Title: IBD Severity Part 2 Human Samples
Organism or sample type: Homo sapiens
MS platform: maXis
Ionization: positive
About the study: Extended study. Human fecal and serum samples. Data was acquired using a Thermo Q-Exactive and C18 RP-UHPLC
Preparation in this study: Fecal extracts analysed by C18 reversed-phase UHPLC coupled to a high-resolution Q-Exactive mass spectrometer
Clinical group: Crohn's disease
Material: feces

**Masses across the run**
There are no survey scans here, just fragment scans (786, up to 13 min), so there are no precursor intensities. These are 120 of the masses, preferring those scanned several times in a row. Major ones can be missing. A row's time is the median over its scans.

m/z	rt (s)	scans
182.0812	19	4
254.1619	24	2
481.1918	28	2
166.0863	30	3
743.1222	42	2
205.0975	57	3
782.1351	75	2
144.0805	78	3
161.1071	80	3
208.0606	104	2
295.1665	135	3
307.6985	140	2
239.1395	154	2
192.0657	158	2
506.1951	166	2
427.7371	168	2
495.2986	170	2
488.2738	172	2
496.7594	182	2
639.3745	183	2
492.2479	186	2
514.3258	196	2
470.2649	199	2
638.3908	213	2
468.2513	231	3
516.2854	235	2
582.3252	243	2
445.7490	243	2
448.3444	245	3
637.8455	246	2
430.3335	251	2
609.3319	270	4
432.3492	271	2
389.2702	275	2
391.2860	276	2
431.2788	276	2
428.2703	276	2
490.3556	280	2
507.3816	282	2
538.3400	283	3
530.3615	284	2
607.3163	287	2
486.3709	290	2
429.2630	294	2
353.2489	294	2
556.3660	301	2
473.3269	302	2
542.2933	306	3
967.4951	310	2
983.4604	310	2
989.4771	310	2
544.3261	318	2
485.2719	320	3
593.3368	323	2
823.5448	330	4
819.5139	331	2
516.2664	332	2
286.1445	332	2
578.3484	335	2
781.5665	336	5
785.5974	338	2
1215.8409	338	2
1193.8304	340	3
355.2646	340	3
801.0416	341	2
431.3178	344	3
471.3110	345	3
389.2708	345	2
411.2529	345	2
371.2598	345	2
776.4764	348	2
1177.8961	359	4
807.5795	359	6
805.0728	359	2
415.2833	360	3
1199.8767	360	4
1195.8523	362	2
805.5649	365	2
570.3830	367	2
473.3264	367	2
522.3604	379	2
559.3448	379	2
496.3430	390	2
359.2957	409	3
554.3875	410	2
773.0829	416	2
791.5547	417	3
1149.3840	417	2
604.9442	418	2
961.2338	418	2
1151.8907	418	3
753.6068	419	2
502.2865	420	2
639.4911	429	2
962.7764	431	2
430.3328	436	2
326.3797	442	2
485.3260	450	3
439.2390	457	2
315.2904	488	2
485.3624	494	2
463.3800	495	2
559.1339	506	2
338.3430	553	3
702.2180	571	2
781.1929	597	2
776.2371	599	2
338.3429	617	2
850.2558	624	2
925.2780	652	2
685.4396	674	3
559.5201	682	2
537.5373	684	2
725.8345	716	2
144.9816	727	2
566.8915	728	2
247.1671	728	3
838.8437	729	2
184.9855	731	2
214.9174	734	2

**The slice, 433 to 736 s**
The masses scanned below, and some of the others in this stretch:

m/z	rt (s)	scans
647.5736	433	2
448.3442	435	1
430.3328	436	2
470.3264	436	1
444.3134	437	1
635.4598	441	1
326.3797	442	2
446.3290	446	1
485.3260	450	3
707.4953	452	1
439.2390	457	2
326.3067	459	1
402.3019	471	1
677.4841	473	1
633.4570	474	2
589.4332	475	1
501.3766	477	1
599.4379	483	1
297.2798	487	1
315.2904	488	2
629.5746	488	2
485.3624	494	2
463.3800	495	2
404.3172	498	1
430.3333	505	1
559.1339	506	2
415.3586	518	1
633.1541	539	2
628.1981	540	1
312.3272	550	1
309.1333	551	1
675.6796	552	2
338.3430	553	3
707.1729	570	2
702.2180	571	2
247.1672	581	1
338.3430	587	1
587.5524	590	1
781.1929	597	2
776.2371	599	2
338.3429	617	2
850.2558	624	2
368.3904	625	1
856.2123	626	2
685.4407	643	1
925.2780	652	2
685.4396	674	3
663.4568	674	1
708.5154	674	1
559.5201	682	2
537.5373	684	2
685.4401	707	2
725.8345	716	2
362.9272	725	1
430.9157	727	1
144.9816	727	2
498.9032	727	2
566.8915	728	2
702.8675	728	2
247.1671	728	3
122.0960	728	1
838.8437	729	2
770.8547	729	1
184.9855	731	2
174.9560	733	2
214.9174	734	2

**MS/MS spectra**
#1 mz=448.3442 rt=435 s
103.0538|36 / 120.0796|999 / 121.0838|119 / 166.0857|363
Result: Composition C27H46NO4+; not identified further. Class: Carboxylic acids and derivatives.
Peak assignments: 166.0857 = C9H12NO2+; 120.0796 = C8H10N+

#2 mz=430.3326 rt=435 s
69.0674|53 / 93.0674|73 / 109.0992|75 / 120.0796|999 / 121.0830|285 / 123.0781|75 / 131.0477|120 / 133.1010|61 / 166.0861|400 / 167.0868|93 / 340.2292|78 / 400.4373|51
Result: Composition C27H44NO3+; not identified further. Another ion of the same compound would help confirm this.
Peak assignments: 133.1010 = C10H13+; 131.0477 = C9H7O+; 120.0796 = C8H10N+; 109.0992 = C8H13+

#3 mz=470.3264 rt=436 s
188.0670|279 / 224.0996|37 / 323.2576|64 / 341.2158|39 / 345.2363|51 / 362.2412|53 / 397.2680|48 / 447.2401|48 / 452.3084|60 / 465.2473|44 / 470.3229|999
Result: Ion C27H45NNaO4+, likely [M+Na]+ of C27H45NO4; structure open. A better scan would help confirm this.
Peak assignments: 470.3229 = C27H45NNaO4+ precursor; 452.3084 = C27H43NNaO3+; 345.2363 = C20H34NaO3+; 323.2576 = C20H35O3+; 188.0670 = C9H11NNaO2+

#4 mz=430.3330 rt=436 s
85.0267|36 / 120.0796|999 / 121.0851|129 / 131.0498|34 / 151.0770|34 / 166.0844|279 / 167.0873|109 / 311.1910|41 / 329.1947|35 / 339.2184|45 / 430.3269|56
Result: Tentatively the lipid FA 18:1 amide of phenylalanine (C27H43NO3, [M+H]+).
Peak assignments: 430.3269 = C27H44NO3+ precursor; 166.0844 = C9H12NO2+; 120.0796 = C8H10N+

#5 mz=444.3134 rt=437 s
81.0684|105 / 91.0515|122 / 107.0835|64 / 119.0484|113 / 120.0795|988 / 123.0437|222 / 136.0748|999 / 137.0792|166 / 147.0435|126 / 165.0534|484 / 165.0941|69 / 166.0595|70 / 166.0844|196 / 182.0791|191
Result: Tentative: FA 18:2 amide of tyrosine (C27H41NO4, [M+H]+).
Peak assignments: 182.0791 = C9H12NO3+; 165.0534 = C9H9O3+; 147.0435 = C9H7O2+; 136.0748 = C8H10NO+; 123.0437 = C7H7O2+; 119.0484 = C8H7O+; 107.0835 = C8H11+; 81.0684 = C6H9+

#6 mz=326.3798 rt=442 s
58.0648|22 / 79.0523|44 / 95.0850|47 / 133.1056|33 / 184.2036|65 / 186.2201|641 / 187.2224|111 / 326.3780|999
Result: Candidate ion formulas, none certain: C22H48N+, score 0.74. Assuming C22H48N+: assigned product ions: 186.2201 C12H28N+, 184.2036 C12H26N+. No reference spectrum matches.

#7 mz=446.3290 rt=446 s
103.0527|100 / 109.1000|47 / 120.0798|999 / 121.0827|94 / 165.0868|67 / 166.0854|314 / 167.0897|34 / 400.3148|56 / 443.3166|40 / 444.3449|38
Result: Composition C27H44NO4+; not identified further. Class: Carboxylic acids and derivatives.
Peak assignments: 400.3148 = C26H42NO2+; 166.0854 = C9H12NO2+; 120.0798 = C8H10N+; 109.1000 = C8H13+; 103.0527 = C8H7+

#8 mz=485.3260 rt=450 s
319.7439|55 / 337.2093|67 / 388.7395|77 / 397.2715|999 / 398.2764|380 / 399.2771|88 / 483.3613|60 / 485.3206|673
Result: Ion C28H46NaO5+, likely [M+Na]+ of C28H46O5; structure open.
Peak assignments: 485.3206 = C28H46NaO5+ precursor; 397.2715 = C26H37O3+; 337.2093 = C21H30NaO2+
Chance of each structure for C28H46O5 [M+Na]+: CCCC(=O)OC1CCC2(C)C(C1)CC(O)C1C2CCC2(C)C(C(C)CCC(=O)O)CCC12 (in silico) (6%); CC(CCC(=O)OCC=CCO)C1CCC2C3CCC4CC(O)CCC4(C)C3CC(O)C12C (4%); CCCC(=O)OC1CCC2(C)C(CCC3C2CC(O)C2(C)C(C(C)CCC(=O)O)CCC32)C1 (in silico) (4%); none of these (86%)

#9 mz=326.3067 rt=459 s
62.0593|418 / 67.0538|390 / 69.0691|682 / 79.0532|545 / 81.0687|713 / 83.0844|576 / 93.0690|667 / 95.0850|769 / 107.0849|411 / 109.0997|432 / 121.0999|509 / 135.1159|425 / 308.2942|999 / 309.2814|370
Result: Lipid: NAE 18:1 (C20H39NO2, [M+H]+).
Peak assignments: 308.2942 = C20H38NO+; 135.1159 = C10H15+; 121.0999 = C9H13+; 109.0997 = C8H13+; 107.0849 = C8H11+; 95.0850 = C7H11+; 93.0690 = C7H9+; 83.0844 = C6H11+; 81.0687 = C6H9+; 79.0532 = C6H7+; 69.0691 = C5H9+; 67.0538 = C5H7+; 62.0593 = C2H8NO+

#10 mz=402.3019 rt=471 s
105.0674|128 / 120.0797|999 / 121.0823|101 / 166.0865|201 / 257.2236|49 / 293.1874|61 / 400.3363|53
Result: Best ion formula, uncertain: C25H40NO3+. A better scan would help confirm this.
Peak assignments: 257.2236 = C19H29+; 120.0797 = C8H10N+

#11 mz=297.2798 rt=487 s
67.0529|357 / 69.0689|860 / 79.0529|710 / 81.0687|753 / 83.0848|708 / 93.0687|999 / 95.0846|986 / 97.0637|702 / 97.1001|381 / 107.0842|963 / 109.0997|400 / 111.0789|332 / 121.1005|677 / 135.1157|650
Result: Composition C19H37O2+; not identified further. Class: Fatty Acyls.
Peak assignments: 135.1157 = C10H15+; 121.1005 = C9H13+; 111.0789 = C7H11O+; 109.0997 = C8H13+; 107.0842 = C8H11+; 97.1001 = C7H13+; 97.0637 = C6H9O+; 95.0846 = C7H11+; 93.0687 = C7H9+; 83.0848 = C6H11+; 81.0687 = C6H9+; 79.0529 = C6H7+; 69.0689 = C5H9+; 67.0529 = C5H7+

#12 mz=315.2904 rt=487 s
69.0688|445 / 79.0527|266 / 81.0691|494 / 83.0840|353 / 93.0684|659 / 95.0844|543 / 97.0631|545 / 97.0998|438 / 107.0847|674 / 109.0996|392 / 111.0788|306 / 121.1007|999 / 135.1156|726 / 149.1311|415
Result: Ion C19H39O3+, likely [M+H]+ of C19H38O3; structure open.
Peak assignments: 149.1311 = C11H17+; 135.1156 = C10H15+; 121.1007 = C9H13+; 111.0788 = C7H11O+; 109.0996 = C8H13+; 107.0847 = C8H11+; 97.0998 = C7H13+; 97.0631 = C6H9O+; 95.0844 = C7H11+; 93.0684 = C7H9+; 83.0840 = C6H11+; 81.0691 = C6H9+; 79.0527 = C6H7+; 69.0688 = C5H9+

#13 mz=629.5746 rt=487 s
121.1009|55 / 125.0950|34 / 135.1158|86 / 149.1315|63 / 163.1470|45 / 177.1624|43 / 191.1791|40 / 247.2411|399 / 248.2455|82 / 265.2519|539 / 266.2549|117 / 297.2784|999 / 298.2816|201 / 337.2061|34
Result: Composition C38H77O6+; not identified further.
Peak assignments: 297.2784 = C19H37O2+; 265.2519 = C18H33O+; 247.2411 = C18H31+; 191.1791 = C14H23+; 177.1624 = C13H21+; 163.1470 = C12H19+; 149.1315 = C11H17+; 135.1158 = C10H15+; 121.1009 = C9H13+

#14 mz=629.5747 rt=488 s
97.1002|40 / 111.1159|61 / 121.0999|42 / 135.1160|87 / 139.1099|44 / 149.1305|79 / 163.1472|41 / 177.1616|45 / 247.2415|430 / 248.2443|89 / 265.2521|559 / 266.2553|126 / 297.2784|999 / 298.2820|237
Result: Composition C38H77O6+; not identified further.

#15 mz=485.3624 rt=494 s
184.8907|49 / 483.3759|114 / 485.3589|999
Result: Composition C29H50NaO4+; not identified further. Another ion of the same compound would help confirm this.

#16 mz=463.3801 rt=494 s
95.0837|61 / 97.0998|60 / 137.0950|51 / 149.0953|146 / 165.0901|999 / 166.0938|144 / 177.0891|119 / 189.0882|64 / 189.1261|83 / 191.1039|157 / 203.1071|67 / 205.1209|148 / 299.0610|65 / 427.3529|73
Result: Ion C29H51O4+, likely [M+H]+ of C29H50O4; structure open.
Peak assignments: 427.3529 = C29H47O2+; 205.1209 = C13H17O2+; 191.1039 = C12H15O2+; 189.1261 = C13H17O+; 189.0882 = C12H13O2+; 177.0891 = C11H13O2+; 165.0901 = C10H13O2+; 149.0953 = C10H13O+; 137.0950 = C9H13O+; 97.0998 = C7H13+; 95.0837 = C7H11+
Chance of each structure for C29H50O4 [M+H]+: Cc1c(C)c2c(c(C)c1O)CCC(C)(CCCC(C)CCCC(C)(O)CCCC(C)(C)O)O2 (22%); Cc1c(C)c2c(c(C)c1O)CCC(C)(CCCC(C)CC(O)CC(C)CCCC(C)(C)O)O2 (5%); CC1=C(C)C(=O)C(CCC(C)(O)CCCC(C)CCCC(C)CCCC(C)CO)=C(C)C1=O (4%); none of these (69%)

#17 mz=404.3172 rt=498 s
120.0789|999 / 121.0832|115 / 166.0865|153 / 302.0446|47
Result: [M+H]+ of C25H41NO3; a weak lead is Phe-C16:0, CCCCCCCCCCCCCCCC(=O)NC(Cc1ccccc1)C(=O)O or something close to it. Class: Carboxylic acids and derivatives.
Peak assignments: 120.0789 = C8H10N+
Chance of each structure for C25H41NO3 [M+H]+: Phe-C16:0, CCCCCCCCCCCCCCCC(=O)NC(Cc1ccccc1)C(=O)O (33%); none of these (67%)

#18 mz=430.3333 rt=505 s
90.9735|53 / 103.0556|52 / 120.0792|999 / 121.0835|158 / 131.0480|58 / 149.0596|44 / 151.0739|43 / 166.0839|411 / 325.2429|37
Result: Tentatively the lipid FA 18:1 amide of phenylalanine (C27H43NO3, [M+H]+).
Peak assignments: 166.0839 = C9H12NO2+; 151.0739 = C9H11O2+; 131.0480 = C9H7O+; 120.0792 = C8H10N+

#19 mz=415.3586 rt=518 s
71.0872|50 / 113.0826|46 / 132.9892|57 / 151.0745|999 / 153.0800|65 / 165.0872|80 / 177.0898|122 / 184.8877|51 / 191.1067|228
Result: Candidate ion formulas, none certain: C28H47O2+, score 0.61. Assuming C28H47O2+: assigned product ions: 177.0898 C11H13O2+, 151.0745 C9H11O2+. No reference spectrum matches.

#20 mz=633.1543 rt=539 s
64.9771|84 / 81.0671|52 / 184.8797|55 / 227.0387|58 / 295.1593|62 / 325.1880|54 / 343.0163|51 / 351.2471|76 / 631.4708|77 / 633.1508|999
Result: Reads as siloxane background ion. A better scan would help confirm this.

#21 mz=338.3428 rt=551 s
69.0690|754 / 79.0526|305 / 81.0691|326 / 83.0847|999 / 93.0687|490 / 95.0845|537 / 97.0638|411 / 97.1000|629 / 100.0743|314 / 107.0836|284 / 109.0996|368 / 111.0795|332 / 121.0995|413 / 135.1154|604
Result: [M+H]+ of C22H43NO. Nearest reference: FA 22:1 amide; the fit is partial.
Peak assignments: 135.1154 = C10H15+; 121.0995 = C9H13+; 111.0795 = C7H11O+; 109.0996 = C8H13+; 107.0836 = C8H11+; 100.0743 = C5H10NO+; 97.1000 = C7H13+; 97.0638 = C6H9O+; 95.0845 = C7H11+; 93.0687 = C7H9+; 83.0847 = C6H11+; 81.0691 = C6H9+; 69.0690 = C5H9+

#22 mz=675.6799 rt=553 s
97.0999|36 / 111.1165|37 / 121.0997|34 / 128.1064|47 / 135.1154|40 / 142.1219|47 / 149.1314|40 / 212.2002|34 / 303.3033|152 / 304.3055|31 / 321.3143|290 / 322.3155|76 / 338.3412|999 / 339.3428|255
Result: Appears at about the same time as scan 21, and the two masses fit one molecule, C22H43NO, as [M+H]+ there and [2M+H]+ here. The ion is then C44H87N2O2+.
Peak assignments: 338.3412 = C22H44NO+; 321.3143 = C22H41O+; 303.3033 = C22H39+; 149.1314 = C11H17+; 142.1219 = C8H16NO+; 128.1064 = C7H14NO+

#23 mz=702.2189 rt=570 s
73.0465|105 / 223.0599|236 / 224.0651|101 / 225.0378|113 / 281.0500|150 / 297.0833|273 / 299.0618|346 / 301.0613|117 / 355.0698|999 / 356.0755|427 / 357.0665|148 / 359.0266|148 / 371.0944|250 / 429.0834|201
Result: Candidate ion formulas, none certain: C37H36NO13+, score 0.12. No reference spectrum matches.

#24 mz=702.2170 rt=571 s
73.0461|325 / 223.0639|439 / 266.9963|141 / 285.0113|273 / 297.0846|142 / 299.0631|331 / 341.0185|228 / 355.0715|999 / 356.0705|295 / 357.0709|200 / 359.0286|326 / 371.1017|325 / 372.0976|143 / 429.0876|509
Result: Reads as siloxane background ion.

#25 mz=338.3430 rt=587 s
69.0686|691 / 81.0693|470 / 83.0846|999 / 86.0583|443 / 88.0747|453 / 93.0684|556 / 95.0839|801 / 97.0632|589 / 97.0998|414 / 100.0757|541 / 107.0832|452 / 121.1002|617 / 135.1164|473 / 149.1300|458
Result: Ion C22H44NO+, likely [M+H]+ of C22H43NO; structure open.
Peak assignments: 135.1164 = C10H15+; 121.1002 = C9H13+; 100.0757 = C5H10NO+; 97.0998 = C7H13+; 97.0632 = C6H9O+; 95.0839 = C7H11+; 93.0684 = C7H9+; 88.0747 = C4H10NO+; 86.0583 = C4H8NO+; 83.0846 = C6H11+; 81.0693 = C6H9+; 69.0686 = C5H9+

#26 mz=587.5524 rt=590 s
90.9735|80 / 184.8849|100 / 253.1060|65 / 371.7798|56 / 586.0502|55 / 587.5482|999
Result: Composition C36H72N2NaO2+; not identified further. Another ion of the same compound would help confirm this.

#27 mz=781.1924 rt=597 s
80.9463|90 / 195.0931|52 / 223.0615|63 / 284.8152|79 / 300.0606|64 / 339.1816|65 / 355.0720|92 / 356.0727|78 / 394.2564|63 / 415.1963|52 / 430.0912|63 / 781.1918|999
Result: Reads as siloxane background ion. A better scan would help confirm this.

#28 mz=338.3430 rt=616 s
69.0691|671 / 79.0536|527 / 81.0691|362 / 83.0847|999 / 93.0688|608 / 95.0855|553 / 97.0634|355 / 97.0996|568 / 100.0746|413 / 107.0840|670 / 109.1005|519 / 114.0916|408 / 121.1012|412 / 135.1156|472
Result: Ion C22H44NO+, likely [M+H]+ of C22H43NO; structure open.
Peak assignments: 135.1156 = C10H15+; 121.1012 = C9H13+; 109.1005 = C8H13+; 107.0840 = C8H11+; 100.0746 = C5H10NO+; 97.0996 = C7H13+; 97.0634 = C6H9O+; 95.0855 = C7H11+; 93.0688 = C7H9+; 83.0847 = C6H11+; 81.0691 = C6H9+; 79.0536 = C6H7+; 69.0691 = C5H9+

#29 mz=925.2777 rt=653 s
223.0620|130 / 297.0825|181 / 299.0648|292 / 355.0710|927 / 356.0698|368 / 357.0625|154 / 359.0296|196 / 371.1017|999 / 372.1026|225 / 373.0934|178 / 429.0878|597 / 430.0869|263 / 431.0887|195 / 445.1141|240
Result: Reads as siloxane background ion.

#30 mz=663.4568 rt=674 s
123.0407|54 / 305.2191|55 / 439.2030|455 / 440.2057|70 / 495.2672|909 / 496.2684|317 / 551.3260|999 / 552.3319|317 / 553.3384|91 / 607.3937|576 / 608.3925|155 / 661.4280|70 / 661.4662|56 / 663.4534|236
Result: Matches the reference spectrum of Tris(2,4-di-tert-butylphenyl)phosphate. Formula C42H63O4P, ion [M+H]+, structure CC(C)(C)c1ccc(OP(=O)(Oc2ccc(C(C)(C)C)cc2C(C)(C)C)Oc2ccc(C(C)(C)C)cc2C(C)(C)C)c(C(C)(C)C)c1.
Peak assignments: 663.4534 = C42H64O4P+ precursor; 608.3925 = C38H57O4P+•; 553.3384 = C34H50O4P+; 551.3260 = C34H48O4P+

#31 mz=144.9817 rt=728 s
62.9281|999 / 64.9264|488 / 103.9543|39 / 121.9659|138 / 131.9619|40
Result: Reads as inorganic or metal-containing ion.

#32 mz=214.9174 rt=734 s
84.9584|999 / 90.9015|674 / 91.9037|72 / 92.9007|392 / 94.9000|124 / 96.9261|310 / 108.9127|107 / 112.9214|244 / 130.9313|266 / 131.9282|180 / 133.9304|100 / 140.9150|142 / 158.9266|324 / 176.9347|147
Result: Reads as inorganic or metal-containing ion.

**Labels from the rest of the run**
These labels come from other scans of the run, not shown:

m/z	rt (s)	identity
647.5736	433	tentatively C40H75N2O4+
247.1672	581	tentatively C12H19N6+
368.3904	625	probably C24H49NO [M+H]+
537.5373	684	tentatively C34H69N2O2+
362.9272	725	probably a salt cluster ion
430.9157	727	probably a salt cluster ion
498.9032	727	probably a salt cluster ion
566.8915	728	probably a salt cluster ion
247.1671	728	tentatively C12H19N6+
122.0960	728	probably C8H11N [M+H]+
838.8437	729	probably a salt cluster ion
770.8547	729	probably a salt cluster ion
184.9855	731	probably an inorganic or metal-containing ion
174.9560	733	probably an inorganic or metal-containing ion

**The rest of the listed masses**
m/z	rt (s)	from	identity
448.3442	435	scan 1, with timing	probably [M+H]+ of the molecule that gives 470.3264 (C27H45NO4)
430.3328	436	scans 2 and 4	tentatively FA 18:1 amide of phenylalanine, C27H43NO3 [M+H]+
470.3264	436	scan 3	probably C27H45NO4 [M+Na]+
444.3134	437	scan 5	tentatively FA 18:2 amide of tyrosine or an isomer, C27H41NO4 [M+H]+
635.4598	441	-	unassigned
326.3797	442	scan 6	unassigned
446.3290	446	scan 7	C27H44NO4+
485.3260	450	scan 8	probably C28H46O5 [M+Na]+
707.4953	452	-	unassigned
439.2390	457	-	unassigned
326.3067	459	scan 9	NAE 18:1, C20H39NO2 [M+H]+
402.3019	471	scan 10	tentatively C25H40NO3+
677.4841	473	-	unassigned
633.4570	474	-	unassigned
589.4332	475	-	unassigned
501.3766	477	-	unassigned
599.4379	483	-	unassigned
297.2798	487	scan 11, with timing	probably [M+H-H2O]+ of the molecule that gives 315.2904 (C19H38O3)
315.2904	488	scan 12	probably C19H38O3 [M+H]+
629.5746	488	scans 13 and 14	C38H77O6+
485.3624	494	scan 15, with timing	probably [M+Na]+ of the molecule that gives 463.3800 (C29H50O4)
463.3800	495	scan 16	probably C29H50O4 [M+H]+
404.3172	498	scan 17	tentatively Phe-C16:0 or an isomer, C25H41NO3 [M+H]+
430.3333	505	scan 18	tentatively FA 18:1 amide of phenylalanine, C27H43NO3 [M+H]+
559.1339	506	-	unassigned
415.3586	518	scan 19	unassigned
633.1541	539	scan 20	probably a siloxane background ion
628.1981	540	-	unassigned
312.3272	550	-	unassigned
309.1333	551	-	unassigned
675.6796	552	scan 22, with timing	probably [2M+H]+ of the molecule that gives 338.3430 (tentatively FA 22:1 amide or an isomer), usually a lab contaminant
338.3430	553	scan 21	tentatively FA 22:1 amide or an isomer, C22H43NO [M+H]+, usually a lab contaminant
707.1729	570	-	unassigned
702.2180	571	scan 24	probably a siloxane background ion
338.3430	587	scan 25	probably C22H43NO [M+H]+
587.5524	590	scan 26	probably C36H72N2NaO2+
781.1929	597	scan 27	probably a siloxane background ion
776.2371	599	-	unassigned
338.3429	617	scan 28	probably C22H43NO [M+H]+
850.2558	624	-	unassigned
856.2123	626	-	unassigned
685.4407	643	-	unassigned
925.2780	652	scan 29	probably a siloxane background ion
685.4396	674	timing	probably [M+Na]+ of the molecule that gives 663.4568 (putatively Tris(2,4-di-tert-butylphenyl)phosphate), usually a lab contaminant
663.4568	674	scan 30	putatively Tris(2,4-di-tert-butylphenyl)phosphate, C42H63O4P [M+H]+, usually a lab contaminant
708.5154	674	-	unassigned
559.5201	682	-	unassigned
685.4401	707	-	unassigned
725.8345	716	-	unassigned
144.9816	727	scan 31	probably an inorganic or metal-containing ion
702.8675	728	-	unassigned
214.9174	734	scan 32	probably an inorganic or metal-containing ion

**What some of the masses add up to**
- At 436 s, 2 masses probably come from one molecule, C27H45NO4: 470.3264 [M+Na]+ and 448.3442 [M+H]+.
- At 488 s, 2 masses probably come from one molecule, C19H38O3: 315.2904 [M+H]+ and 297.2798 [M+H-H2O]+.
- At 495 s, 2 masses probably come from one molecule, C29H50O4: 463.3800 [M+H]+ and 485.3624 [M+Na]+.
- At 553 s, 2 masses probably come from one molecule, tentatively FA 22:1 amide or an isomer (C22H43NO), usually a lab contaminant: 338.3430 [M+H]+ and 675.6796 [2M+H]+.
- At 674 s, 2 masses probably come from one molecule, putatively Tris(2,4-di-tert-butylphenyl)phosphate (C42H63O4P), usually a lab contaminant: 663.4568 [M+H]+ and 685.4396 [M+Na]+.